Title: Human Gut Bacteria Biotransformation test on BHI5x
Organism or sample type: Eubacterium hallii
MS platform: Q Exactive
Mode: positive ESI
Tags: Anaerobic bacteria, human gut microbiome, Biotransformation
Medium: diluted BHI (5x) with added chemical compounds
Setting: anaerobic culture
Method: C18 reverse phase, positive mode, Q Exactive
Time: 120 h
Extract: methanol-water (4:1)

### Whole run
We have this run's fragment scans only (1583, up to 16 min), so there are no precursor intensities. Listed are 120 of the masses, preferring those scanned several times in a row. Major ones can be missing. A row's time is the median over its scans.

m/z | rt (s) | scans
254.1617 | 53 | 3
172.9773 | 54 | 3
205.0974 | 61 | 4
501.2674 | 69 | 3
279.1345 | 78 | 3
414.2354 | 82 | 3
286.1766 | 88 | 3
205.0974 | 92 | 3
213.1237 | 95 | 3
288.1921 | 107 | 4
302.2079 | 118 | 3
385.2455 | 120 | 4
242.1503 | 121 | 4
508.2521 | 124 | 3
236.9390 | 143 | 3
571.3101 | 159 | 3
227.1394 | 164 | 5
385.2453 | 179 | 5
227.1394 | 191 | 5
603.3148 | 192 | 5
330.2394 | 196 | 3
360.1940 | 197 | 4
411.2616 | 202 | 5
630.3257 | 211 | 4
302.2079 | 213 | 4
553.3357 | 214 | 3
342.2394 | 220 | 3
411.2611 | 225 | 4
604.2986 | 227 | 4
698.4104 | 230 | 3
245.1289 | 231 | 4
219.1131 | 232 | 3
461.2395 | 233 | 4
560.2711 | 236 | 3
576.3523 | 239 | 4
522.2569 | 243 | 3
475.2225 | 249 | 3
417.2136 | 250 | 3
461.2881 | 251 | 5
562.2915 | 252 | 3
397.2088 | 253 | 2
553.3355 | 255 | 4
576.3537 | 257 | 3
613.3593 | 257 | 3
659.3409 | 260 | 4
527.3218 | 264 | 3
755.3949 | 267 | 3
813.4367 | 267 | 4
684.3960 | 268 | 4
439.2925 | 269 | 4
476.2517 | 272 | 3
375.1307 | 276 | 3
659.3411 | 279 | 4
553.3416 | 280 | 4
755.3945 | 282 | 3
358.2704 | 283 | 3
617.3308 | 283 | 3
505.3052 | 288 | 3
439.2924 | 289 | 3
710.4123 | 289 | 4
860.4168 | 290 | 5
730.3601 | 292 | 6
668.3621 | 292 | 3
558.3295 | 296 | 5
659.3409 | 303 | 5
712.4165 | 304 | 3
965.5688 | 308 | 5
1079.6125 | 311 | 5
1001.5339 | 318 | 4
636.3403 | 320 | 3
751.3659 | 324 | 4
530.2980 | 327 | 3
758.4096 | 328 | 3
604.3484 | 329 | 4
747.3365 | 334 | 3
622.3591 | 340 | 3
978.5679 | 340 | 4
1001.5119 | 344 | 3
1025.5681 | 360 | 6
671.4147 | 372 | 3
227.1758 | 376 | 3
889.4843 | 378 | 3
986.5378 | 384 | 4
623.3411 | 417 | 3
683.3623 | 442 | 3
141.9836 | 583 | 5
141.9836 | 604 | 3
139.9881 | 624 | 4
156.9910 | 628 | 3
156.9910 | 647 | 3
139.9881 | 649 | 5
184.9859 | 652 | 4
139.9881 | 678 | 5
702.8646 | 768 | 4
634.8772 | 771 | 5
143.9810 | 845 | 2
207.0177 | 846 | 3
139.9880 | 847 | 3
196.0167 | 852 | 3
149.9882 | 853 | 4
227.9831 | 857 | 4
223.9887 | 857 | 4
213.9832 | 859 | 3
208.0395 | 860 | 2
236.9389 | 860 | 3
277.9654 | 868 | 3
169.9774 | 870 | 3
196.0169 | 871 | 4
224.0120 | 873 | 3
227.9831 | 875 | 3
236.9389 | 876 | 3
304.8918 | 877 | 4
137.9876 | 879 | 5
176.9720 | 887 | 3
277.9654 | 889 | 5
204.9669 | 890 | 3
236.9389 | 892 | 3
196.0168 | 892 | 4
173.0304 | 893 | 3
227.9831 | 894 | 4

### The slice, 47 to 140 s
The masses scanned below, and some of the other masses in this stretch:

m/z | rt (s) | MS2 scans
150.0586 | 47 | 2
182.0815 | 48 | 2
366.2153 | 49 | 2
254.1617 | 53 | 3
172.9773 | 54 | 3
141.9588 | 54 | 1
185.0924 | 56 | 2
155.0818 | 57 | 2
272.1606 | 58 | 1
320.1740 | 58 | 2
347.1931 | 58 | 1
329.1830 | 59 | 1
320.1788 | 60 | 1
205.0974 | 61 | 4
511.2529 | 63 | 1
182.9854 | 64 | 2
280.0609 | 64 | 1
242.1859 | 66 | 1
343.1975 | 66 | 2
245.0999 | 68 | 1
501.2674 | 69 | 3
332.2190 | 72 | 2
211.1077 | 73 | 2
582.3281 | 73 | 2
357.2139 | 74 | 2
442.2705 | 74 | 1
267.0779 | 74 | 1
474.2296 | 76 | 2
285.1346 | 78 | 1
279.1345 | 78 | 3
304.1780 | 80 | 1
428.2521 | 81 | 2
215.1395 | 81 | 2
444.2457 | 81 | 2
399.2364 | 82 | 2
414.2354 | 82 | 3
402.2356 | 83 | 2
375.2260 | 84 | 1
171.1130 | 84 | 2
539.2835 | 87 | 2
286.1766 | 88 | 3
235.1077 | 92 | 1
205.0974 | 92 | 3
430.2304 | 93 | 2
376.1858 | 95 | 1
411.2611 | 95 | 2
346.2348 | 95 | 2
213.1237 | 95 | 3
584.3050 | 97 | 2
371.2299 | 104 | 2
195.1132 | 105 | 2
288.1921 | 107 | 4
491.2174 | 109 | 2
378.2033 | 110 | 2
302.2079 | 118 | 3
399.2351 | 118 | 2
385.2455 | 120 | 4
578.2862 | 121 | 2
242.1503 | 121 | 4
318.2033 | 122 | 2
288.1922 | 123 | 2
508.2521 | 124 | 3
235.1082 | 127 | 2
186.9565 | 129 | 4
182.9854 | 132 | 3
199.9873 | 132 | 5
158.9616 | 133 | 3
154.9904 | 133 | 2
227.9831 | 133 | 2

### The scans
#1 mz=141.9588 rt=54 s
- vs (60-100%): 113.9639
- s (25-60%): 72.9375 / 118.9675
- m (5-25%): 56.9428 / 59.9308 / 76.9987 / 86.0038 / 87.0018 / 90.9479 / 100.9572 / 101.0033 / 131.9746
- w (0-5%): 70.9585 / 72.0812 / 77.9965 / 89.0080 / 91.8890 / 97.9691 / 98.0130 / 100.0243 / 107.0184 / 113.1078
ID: Probably not a sample metabolite as such: iron adduct ion, FeC3H4NO2+. Confidence 0.97.

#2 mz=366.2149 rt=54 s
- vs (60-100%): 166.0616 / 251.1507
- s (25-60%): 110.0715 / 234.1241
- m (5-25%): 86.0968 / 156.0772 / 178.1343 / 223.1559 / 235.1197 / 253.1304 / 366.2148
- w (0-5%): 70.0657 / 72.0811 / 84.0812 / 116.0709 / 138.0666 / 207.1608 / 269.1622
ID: [M+H]+ of C17H27N5O4; a weak lead is CC(C)CC(N)C(=O)NC(Cc1cnc[nH]1)C(=O)N1CCCC1C(=O)O or something close to it. Confidence 0.53.
Possible structures for C17H27N5O4 [M+H]+ (probability): CC(C)CC(N)C(=O)NC(Cc1cnc[nH]1)C(=O)N1CCCC1C(=O)O 0.39; CCC(C)C(N)C(=O)NC(Cc1cnc[nH]1)C(=O)N1CCCC1C(=O)O 0.17; other 0.44

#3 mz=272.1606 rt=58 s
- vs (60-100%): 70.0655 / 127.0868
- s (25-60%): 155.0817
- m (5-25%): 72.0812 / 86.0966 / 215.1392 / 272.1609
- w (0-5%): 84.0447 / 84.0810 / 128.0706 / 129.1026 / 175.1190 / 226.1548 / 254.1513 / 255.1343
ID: Assigned product ions: 215.1392 C10H19N2O3+, 155.0817 C7H11N2O2+, 127.0868 C6H11N2O+, 86.0966 C5H12N+, 72.0812 C4H10N+, 70.0655 C4H8N+. [M+H]+ of C12H21N3O4; a weak lead is Gly-Pro-Val, CC(C)C(NC(=O)C1CCCN1C(=O)CN)C(=O)O or something close to it. Confidence 0.57. Class: Polypeptides.

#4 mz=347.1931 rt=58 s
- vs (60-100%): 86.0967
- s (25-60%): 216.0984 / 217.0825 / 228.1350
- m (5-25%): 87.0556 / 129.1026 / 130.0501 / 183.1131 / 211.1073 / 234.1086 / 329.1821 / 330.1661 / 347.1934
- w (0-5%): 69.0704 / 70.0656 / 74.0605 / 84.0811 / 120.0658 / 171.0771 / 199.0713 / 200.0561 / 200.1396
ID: Precursor loses H2O to 329.1821. Fragment formulas: 217.0825 C8H13N2O5+, 86.0967 C5H12N+. [M+H]+ of C14H26N4O6; a weak lead is Ile-Asn-Thr, CCC(C)C(N)C(=O)NC(CC(N)=O)C(=O)NC(C(=O)O)C(C)O or something close to it. Confidence 0.52. Class: Polypeptides.
Possible structures for C14H26N4O6 [M+H]+ (probability): Ile-Asn-Thr, CCC(C)C(N)C(=O)NC(CC(N)=O)C(=O)NC(C(=O)O)C(C)O 0.42; Leu-Asn-Thr, CC(C)CC(N)C(=O)NC(CC(N)=O)C(=O)NC(C(=O)O)C(C)O 0.07; other 0.51

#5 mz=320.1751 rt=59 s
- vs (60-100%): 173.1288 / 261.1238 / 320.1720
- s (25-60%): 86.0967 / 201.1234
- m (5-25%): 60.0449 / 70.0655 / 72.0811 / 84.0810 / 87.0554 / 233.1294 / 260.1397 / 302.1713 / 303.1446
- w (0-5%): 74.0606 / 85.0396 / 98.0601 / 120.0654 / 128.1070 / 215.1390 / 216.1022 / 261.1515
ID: Small ions: 173.1288 C8H17N2O2+, 87.0554 C3H7N2O+, 86.0967 C5H12N+, 70.0655 C4H8N+, 60.0449 C2H6NO+.

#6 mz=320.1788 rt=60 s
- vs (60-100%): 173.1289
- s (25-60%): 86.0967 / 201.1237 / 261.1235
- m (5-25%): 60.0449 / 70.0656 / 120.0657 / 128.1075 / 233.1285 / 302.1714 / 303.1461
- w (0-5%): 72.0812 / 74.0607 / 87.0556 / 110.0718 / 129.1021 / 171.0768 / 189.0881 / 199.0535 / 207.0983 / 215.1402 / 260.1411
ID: Small ions: 128.1075 C7H14NO+, 120.0657 C4H10NO3+, 86.0967 C5H12N+, 70.0656 C4H8N+, 60.0449 C2H6NO+.

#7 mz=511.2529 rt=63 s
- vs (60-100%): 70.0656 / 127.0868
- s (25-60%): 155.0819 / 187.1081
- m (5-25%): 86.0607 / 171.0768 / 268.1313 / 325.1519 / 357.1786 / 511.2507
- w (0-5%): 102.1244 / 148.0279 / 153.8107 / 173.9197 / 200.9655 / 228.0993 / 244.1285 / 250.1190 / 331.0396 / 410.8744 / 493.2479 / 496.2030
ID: Peaks explained: 155.0819 C7H11N2O2+, 127.0868 C6H11N2O+, 70.0656 C4H8N+. [M+H]+ of C22H34N6O8; a weak lead is CC(NC(=O)C1CCCN1C(=O)CNC(=O)C1CC(O)CN1C(=O)C1CCCN1C(=O)CN)C(=O)O or something close to it. Confidence 0.65. Class: Polypeptides.

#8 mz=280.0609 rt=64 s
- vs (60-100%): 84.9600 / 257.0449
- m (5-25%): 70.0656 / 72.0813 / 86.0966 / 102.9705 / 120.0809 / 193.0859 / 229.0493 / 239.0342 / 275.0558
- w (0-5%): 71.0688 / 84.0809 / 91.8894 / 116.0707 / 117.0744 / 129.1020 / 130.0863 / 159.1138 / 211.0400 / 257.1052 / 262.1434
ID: Small ions: 86.0966 C5H12N+, 72.0813 C4H10N+, 70.0656 C4H8N+.

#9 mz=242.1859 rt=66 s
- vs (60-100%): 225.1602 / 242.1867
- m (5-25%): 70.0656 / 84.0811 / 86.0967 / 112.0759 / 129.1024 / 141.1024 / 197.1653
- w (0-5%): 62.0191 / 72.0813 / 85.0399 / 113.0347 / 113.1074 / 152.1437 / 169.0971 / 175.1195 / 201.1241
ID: Precursor loses NH3 to 225.1602, CH3NO to 197.1653. Likely formula C12H23N3O2 ([M+H]+, ion C12H24N3O2+). Confidence 0.74.
Possible structures for C12H23N3O2 [M+H]+ (probability): 3-(4-aminobutyl)-6-(2-methylpropyl)piperazine-2,5-dione, CC(C)CC1NC(=O)C(CCCCN)NC1=O 0.40; 3-(4-aminobutyl)-6-[(2S)-butan-2-yl]piperazine-2,5-dione, CCC(C)C1NC(=O)C(CCCCN)NC1=O (in silico) 0.10; other 0.50

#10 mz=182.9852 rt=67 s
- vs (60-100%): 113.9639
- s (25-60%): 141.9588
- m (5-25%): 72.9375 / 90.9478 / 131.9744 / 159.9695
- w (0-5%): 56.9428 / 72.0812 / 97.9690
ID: Likely inorganic or metal-containing ion. Confidence 0.80.

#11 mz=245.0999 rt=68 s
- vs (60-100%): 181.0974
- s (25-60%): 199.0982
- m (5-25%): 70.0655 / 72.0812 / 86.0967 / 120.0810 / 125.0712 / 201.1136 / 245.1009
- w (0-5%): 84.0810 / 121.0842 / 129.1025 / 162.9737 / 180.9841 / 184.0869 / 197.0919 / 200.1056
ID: Best ion formula, uncertain: C9H18NaO6+. The call may need more than this one scan. Some main peaks are unassigned, so the spectrum may be mixed.

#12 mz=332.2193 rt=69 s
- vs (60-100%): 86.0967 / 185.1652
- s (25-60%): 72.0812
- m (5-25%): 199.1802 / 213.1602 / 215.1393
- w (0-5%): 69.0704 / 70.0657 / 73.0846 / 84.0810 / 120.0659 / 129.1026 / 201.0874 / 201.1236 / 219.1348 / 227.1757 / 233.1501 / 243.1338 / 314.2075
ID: Likely formula C15H29N3O5 ([M+H]+, ion C15H30N3O5+). Confidence 0.97. Class: Polypeptides.
Possible structures for C15H29N3O5 [M+H]+ (probability): Ile-Ile-Ser, CCC(C)C(N)C(=O)NC(C(=O)NC(CO)C(=O)O)C(C)CC 0.09; Ile-Leu-Ser, CCC(C)C(N)C(=O)NC(CC(C)C)C(=O)NC(CO)C(=O)O 0.08; Leu-Ile-Ser, CCC(C)C(NC(=O)C(N)CC(C)C)C(=O)NC(CO)C(=O)O 0.07; Leu-Leu-Ser, CC(C)CC(N)C(=O)NC(CC(C)C)C(=O)NC(CO)C(=O)O 0.05; other 0.71

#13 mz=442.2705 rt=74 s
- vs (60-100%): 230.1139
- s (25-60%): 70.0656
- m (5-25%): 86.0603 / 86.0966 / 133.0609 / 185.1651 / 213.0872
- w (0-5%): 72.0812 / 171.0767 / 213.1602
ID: Best ion formula, uncertain: C25H36N3O4+. The call may need more than this one scan. Confidence 0.79.
Possible structures for C25H35N3O4 [M+H]+ (probability): O=C(CCc1ccccc1O)NCCCCNCCCNC(=O)CCc1ccccc1O (in silico) 0.10; other 0.90

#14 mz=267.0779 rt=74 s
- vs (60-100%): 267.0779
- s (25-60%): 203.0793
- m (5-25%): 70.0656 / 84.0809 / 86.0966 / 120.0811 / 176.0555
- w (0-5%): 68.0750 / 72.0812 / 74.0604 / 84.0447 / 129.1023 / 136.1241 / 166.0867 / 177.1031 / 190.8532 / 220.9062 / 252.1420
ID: Fragment formulas: 203.0793 C9H12N2NaO2+, 166.0867 C9H12NO2+, 120.0811 C8H10N+, 86.0966 C5H12N+, 84.0809 C5H10N+, 70.0656 C4H8N+. Best ion formula, uncertain: C10H16N2NaO3S+. Confidence 0.70.
Possible structures for C10H16N2O3S [M+Na]+ (probability): Cyclo(L-Pro-OMet), C[S+]([O-])CCC1NC(=O)C2CCCN2C1=O 0.49; other 0.51

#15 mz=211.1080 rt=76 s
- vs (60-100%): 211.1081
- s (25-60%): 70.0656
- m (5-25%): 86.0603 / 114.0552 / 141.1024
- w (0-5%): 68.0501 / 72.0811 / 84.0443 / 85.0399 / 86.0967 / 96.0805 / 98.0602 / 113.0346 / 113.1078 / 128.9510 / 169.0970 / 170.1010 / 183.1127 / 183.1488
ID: [M+H]+ of C10H14N2O3; a weak lead is Cyclic-Pro-hyp, O=C1C2CC(O)CN2C(=O)C2CCCN12 or something close to it. Confidence 0.69. Class: Carboxylic acids and derivatives.

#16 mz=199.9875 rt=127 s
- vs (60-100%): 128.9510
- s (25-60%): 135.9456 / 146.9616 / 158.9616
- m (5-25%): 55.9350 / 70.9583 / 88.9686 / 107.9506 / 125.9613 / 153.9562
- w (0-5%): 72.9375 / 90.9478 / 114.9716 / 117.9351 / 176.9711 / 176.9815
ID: Likely inorganic or metal-containing ion. Confidence 0.80.

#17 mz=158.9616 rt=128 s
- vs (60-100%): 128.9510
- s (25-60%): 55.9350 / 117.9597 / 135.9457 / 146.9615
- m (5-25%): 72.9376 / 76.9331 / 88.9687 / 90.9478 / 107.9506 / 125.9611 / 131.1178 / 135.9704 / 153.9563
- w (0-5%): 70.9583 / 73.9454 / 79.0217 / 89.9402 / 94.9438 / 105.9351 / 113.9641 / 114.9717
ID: Likely salt cluster ion. Confidence 0.80.

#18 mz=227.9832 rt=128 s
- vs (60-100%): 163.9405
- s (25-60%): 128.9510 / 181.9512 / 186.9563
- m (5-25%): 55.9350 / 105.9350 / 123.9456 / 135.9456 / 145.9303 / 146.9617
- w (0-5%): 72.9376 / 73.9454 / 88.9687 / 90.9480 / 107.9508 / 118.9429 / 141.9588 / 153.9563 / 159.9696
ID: Likely inorganic or metal-containing ion. Confidence 0.80.

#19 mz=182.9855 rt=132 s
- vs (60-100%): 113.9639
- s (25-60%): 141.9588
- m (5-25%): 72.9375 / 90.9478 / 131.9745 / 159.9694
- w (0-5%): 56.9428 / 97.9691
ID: Likely inorganic or metal-containing ion. Confidence 0.80.

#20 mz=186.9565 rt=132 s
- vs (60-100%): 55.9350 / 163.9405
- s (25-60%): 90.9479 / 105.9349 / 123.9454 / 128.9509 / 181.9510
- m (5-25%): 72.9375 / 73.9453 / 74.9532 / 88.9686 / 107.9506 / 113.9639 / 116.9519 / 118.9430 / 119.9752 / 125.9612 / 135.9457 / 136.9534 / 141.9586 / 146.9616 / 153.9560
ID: Likely inorganic or metal-containing ion. Confidence 0.80.

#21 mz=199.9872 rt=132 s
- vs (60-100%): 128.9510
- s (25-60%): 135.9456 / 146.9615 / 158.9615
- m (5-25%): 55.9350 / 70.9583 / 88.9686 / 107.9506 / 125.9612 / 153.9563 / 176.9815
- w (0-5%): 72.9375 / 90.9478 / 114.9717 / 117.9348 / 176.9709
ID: Likely inorganic or metal-containing ion. Confidence 0.80.

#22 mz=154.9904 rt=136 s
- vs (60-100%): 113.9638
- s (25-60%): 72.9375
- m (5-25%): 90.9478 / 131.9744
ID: Likely inorganic or metal-containing ion. Confidence 0.80.

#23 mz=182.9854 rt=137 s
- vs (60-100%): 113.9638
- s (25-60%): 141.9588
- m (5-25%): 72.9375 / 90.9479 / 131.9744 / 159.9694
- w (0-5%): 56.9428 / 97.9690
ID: Likely inorganic or metal-containing ion. Confidence 0.80.

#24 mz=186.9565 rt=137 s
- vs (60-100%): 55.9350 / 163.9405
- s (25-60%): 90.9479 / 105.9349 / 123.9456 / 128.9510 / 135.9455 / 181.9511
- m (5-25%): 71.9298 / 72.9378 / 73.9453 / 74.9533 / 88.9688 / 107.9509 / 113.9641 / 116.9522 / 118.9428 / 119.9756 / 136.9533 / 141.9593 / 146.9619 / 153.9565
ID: Likely inorganic or metal-containing ion. Confidence 0.80.

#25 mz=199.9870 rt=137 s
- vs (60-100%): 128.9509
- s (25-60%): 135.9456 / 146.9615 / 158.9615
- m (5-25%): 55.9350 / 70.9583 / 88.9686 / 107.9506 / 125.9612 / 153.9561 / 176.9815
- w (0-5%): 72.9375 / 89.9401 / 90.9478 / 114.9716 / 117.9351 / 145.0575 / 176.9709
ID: Likely inorganic or metal-containing ion. Confidence 0.80.

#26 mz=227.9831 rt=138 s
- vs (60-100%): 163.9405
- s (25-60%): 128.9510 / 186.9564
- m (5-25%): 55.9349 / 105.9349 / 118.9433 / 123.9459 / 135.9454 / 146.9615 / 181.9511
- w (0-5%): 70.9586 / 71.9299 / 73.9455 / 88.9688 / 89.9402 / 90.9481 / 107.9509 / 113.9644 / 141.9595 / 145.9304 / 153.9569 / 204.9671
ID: Likely inorganic or metal-containing ion. Confidence 0.80.

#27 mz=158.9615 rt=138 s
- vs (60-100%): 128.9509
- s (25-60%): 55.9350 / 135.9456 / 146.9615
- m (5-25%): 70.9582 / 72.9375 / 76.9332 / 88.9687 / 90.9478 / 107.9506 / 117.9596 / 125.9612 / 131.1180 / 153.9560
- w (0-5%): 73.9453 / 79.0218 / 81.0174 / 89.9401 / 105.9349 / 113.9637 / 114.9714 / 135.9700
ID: Likely salt cluster ion. Confidence 0.80.

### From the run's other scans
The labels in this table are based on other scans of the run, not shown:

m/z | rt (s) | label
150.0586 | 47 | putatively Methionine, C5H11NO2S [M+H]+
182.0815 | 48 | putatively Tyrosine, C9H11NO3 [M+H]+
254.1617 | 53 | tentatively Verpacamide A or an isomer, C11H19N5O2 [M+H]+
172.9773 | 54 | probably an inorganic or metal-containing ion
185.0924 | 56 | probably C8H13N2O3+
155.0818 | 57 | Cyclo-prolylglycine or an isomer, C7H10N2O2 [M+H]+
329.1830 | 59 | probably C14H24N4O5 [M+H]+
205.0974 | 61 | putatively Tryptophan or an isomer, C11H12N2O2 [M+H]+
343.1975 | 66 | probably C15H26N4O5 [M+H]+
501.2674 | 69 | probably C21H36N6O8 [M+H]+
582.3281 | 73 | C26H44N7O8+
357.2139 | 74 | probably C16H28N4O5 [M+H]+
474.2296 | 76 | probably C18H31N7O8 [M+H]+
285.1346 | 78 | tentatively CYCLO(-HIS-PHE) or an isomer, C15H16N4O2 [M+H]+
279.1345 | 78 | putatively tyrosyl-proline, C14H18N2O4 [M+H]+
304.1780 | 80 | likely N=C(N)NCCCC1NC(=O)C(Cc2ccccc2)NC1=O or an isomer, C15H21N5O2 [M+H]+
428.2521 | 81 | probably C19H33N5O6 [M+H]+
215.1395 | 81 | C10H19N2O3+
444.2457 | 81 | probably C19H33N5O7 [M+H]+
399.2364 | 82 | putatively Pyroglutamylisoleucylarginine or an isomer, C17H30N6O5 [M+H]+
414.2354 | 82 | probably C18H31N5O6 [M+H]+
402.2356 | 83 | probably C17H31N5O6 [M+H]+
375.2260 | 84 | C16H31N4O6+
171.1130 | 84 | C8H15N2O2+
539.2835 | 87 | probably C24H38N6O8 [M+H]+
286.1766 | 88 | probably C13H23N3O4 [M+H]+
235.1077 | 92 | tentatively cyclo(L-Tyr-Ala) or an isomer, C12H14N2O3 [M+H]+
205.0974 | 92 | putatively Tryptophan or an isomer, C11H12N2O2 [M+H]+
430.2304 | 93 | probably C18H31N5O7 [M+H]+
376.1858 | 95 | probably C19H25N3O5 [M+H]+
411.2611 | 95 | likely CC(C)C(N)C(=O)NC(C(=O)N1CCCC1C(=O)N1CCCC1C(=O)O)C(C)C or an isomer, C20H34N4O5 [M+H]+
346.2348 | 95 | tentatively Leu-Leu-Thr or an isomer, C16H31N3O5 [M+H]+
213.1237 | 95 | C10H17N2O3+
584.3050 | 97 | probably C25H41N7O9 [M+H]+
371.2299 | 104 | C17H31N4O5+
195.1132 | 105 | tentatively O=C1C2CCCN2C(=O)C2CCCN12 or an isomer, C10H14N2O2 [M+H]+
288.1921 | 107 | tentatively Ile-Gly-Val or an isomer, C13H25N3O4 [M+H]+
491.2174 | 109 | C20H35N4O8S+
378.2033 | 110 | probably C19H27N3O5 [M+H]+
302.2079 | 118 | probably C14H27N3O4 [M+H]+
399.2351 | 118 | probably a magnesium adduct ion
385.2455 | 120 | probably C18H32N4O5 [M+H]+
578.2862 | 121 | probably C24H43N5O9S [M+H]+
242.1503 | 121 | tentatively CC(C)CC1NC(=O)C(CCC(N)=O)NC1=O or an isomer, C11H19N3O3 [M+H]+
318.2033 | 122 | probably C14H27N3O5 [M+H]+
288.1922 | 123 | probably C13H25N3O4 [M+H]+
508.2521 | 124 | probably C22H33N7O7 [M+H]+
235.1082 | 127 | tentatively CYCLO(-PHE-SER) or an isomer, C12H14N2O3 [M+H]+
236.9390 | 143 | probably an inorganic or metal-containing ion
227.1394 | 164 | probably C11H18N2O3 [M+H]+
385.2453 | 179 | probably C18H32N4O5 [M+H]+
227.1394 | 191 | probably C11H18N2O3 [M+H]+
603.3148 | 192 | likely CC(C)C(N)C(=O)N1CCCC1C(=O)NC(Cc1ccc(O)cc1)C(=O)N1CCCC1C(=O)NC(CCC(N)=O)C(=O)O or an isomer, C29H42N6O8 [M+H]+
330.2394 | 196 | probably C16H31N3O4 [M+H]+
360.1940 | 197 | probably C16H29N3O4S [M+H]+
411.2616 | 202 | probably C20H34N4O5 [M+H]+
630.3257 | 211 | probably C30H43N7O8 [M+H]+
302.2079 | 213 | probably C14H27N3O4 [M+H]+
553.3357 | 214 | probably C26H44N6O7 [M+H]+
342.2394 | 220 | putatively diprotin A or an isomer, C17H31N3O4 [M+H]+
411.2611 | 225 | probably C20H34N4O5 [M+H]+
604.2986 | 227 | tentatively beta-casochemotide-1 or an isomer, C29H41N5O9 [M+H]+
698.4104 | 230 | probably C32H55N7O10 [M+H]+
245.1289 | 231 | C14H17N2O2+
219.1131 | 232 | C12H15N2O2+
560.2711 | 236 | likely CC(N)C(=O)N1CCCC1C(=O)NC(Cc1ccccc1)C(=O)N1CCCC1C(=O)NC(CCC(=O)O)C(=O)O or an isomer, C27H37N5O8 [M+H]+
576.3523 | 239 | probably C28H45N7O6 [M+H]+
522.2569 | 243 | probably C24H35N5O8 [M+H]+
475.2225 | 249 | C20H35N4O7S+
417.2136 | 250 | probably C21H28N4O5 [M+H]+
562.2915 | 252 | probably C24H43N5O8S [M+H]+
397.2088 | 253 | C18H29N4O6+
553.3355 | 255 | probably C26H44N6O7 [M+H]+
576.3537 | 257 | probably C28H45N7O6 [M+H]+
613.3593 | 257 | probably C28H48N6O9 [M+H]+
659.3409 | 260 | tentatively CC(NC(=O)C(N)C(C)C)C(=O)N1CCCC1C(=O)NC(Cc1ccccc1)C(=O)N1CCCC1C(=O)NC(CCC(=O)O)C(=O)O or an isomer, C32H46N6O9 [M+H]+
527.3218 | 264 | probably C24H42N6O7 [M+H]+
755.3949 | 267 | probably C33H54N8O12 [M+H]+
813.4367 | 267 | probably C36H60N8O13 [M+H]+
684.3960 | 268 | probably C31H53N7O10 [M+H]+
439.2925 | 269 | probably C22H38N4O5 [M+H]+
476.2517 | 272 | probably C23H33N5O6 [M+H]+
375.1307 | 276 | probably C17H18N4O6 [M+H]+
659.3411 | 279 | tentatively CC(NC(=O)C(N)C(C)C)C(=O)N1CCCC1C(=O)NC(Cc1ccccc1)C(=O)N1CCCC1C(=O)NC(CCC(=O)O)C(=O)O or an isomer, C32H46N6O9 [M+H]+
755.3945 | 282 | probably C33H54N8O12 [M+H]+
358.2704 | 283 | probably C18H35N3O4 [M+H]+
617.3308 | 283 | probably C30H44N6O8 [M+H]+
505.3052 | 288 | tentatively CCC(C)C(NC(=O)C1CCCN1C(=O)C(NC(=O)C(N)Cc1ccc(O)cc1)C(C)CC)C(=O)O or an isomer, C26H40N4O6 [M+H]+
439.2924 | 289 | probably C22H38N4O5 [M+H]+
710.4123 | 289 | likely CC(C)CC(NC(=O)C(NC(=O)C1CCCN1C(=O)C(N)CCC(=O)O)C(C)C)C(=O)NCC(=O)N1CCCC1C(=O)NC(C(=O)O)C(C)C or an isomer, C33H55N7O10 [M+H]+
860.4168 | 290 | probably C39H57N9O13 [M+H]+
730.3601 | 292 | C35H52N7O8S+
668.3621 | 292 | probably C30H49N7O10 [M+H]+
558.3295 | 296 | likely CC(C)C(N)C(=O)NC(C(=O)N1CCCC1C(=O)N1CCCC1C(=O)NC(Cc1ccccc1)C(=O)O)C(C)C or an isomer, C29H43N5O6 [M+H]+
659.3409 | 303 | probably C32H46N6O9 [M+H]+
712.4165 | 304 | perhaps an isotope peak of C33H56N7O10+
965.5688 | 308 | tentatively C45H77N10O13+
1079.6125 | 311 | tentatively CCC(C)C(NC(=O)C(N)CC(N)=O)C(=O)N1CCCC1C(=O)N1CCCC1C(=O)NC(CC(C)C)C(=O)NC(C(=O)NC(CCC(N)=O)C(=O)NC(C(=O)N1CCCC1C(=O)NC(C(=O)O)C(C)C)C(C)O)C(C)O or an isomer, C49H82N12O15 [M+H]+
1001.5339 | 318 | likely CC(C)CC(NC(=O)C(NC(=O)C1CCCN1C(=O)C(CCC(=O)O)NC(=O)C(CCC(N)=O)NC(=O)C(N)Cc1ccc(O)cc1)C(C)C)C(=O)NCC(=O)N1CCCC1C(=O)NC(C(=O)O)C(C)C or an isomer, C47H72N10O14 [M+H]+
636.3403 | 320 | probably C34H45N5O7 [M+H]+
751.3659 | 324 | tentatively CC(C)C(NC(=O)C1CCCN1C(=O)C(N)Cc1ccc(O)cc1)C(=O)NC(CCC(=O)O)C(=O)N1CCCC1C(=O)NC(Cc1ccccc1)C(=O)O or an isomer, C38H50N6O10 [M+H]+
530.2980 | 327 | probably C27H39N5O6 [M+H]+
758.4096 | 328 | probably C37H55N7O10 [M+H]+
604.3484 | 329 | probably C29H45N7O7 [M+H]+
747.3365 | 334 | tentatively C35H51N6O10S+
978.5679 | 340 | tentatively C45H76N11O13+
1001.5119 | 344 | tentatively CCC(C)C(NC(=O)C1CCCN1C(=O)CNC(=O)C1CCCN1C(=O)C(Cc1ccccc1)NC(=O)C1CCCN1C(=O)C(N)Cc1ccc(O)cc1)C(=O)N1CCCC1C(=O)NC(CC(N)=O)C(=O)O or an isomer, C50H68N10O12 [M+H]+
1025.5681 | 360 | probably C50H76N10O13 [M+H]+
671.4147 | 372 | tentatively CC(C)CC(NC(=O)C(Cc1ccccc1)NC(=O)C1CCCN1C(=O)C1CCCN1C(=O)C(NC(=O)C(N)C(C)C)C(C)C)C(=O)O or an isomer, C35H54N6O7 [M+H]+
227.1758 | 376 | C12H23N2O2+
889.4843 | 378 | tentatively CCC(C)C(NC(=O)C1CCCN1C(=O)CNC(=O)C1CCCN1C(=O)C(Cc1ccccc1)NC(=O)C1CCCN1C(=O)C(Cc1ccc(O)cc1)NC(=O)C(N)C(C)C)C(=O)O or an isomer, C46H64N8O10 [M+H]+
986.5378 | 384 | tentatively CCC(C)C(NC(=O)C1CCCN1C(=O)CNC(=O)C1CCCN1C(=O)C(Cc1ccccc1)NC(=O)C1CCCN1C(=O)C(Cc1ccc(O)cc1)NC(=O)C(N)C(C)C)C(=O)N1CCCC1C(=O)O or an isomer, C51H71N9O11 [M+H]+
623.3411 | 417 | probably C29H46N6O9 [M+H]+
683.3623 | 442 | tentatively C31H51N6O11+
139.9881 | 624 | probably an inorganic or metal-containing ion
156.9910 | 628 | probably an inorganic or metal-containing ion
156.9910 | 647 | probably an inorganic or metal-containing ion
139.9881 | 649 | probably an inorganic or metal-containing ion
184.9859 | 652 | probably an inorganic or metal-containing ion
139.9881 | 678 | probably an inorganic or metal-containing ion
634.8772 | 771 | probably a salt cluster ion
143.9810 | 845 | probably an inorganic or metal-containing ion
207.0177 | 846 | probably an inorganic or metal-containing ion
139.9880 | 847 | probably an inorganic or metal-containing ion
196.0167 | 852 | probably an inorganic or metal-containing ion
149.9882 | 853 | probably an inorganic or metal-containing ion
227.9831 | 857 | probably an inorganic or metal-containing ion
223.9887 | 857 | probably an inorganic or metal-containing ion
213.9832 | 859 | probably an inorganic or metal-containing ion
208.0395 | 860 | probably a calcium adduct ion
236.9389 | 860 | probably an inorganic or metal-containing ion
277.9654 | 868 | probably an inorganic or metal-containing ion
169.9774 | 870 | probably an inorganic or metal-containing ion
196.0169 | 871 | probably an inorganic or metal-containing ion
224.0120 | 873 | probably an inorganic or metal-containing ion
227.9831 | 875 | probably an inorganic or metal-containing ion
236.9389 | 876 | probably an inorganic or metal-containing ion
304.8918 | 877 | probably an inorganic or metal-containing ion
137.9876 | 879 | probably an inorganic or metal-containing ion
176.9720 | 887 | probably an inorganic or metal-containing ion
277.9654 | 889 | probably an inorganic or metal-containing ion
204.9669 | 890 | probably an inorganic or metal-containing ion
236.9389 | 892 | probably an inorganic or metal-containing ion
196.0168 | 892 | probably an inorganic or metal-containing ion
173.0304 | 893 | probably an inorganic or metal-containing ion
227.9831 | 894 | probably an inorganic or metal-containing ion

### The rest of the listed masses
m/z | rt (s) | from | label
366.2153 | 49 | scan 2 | tentatively CC(C)CC(N)C(=O)NC(Cc1cnc[nH]1)C(=O)N1CCCC1C(=O)O or an isomer, C17H27N5O4 [M+H]+
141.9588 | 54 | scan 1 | probably an iron adduct ion
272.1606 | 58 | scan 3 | tentatively Gly-Pro-Val or an isomer, C12H21N3O4 [M+H]+
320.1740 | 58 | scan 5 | unassigned
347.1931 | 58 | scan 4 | tentatively Ile-Asn-Thr or an isomer, C14H26N4O6 [M+H]+
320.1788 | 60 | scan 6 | unassigned
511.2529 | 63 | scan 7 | tentatively CC(NC(=O)C1CCCN1C(=O)CNC(=O)C1CC(O)CN1C(=O)C1CCCN1C(=O)CN)C(=O)O or an isomer, C22H34N6O8 [M+H]+
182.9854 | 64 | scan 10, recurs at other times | probably an inorganic or metal-containing ion (perhaps background, or a peak's tail)
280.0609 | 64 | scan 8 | unassigned
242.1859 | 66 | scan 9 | probably C12H23N3O2 [M+H]+
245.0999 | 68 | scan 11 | tentatively C9H18NaO6+ (the spectrum may be mixed)
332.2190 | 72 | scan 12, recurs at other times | probably C15H29N3O5 [M+H]+ (perhaps background, or a peak's tail)
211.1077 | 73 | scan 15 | tentatively Cyclic-Pro-hyp or an isomer, C10H14N2O3 [M+H]+
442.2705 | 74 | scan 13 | tentatively C25H36N3O4+
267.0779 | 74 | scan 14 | tentatively C10H16N2NaO3S+
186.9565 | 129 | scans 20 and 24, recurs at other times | probably an inorganic or metal-containing ion (perhaps background, or a peak's tail)
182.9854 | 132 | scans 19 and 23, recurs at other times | probably an inorganic or metal-containing ion (perhaps background, or a peak's tail)
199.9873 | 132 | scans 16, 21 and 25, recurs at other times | probably an inorganic or metal-containing ion (perhaps background, or a peak's tail)
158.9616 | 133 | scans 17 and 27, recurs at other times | probably a salt cluster ion (perhaps background, or a peak's tail)
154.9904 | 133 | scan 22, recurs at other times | probably an inorganic or metal-containing ion (perhaps background, or a peak's tail)
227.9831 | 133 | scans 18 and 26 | probably an inorganic or metal-containing ion
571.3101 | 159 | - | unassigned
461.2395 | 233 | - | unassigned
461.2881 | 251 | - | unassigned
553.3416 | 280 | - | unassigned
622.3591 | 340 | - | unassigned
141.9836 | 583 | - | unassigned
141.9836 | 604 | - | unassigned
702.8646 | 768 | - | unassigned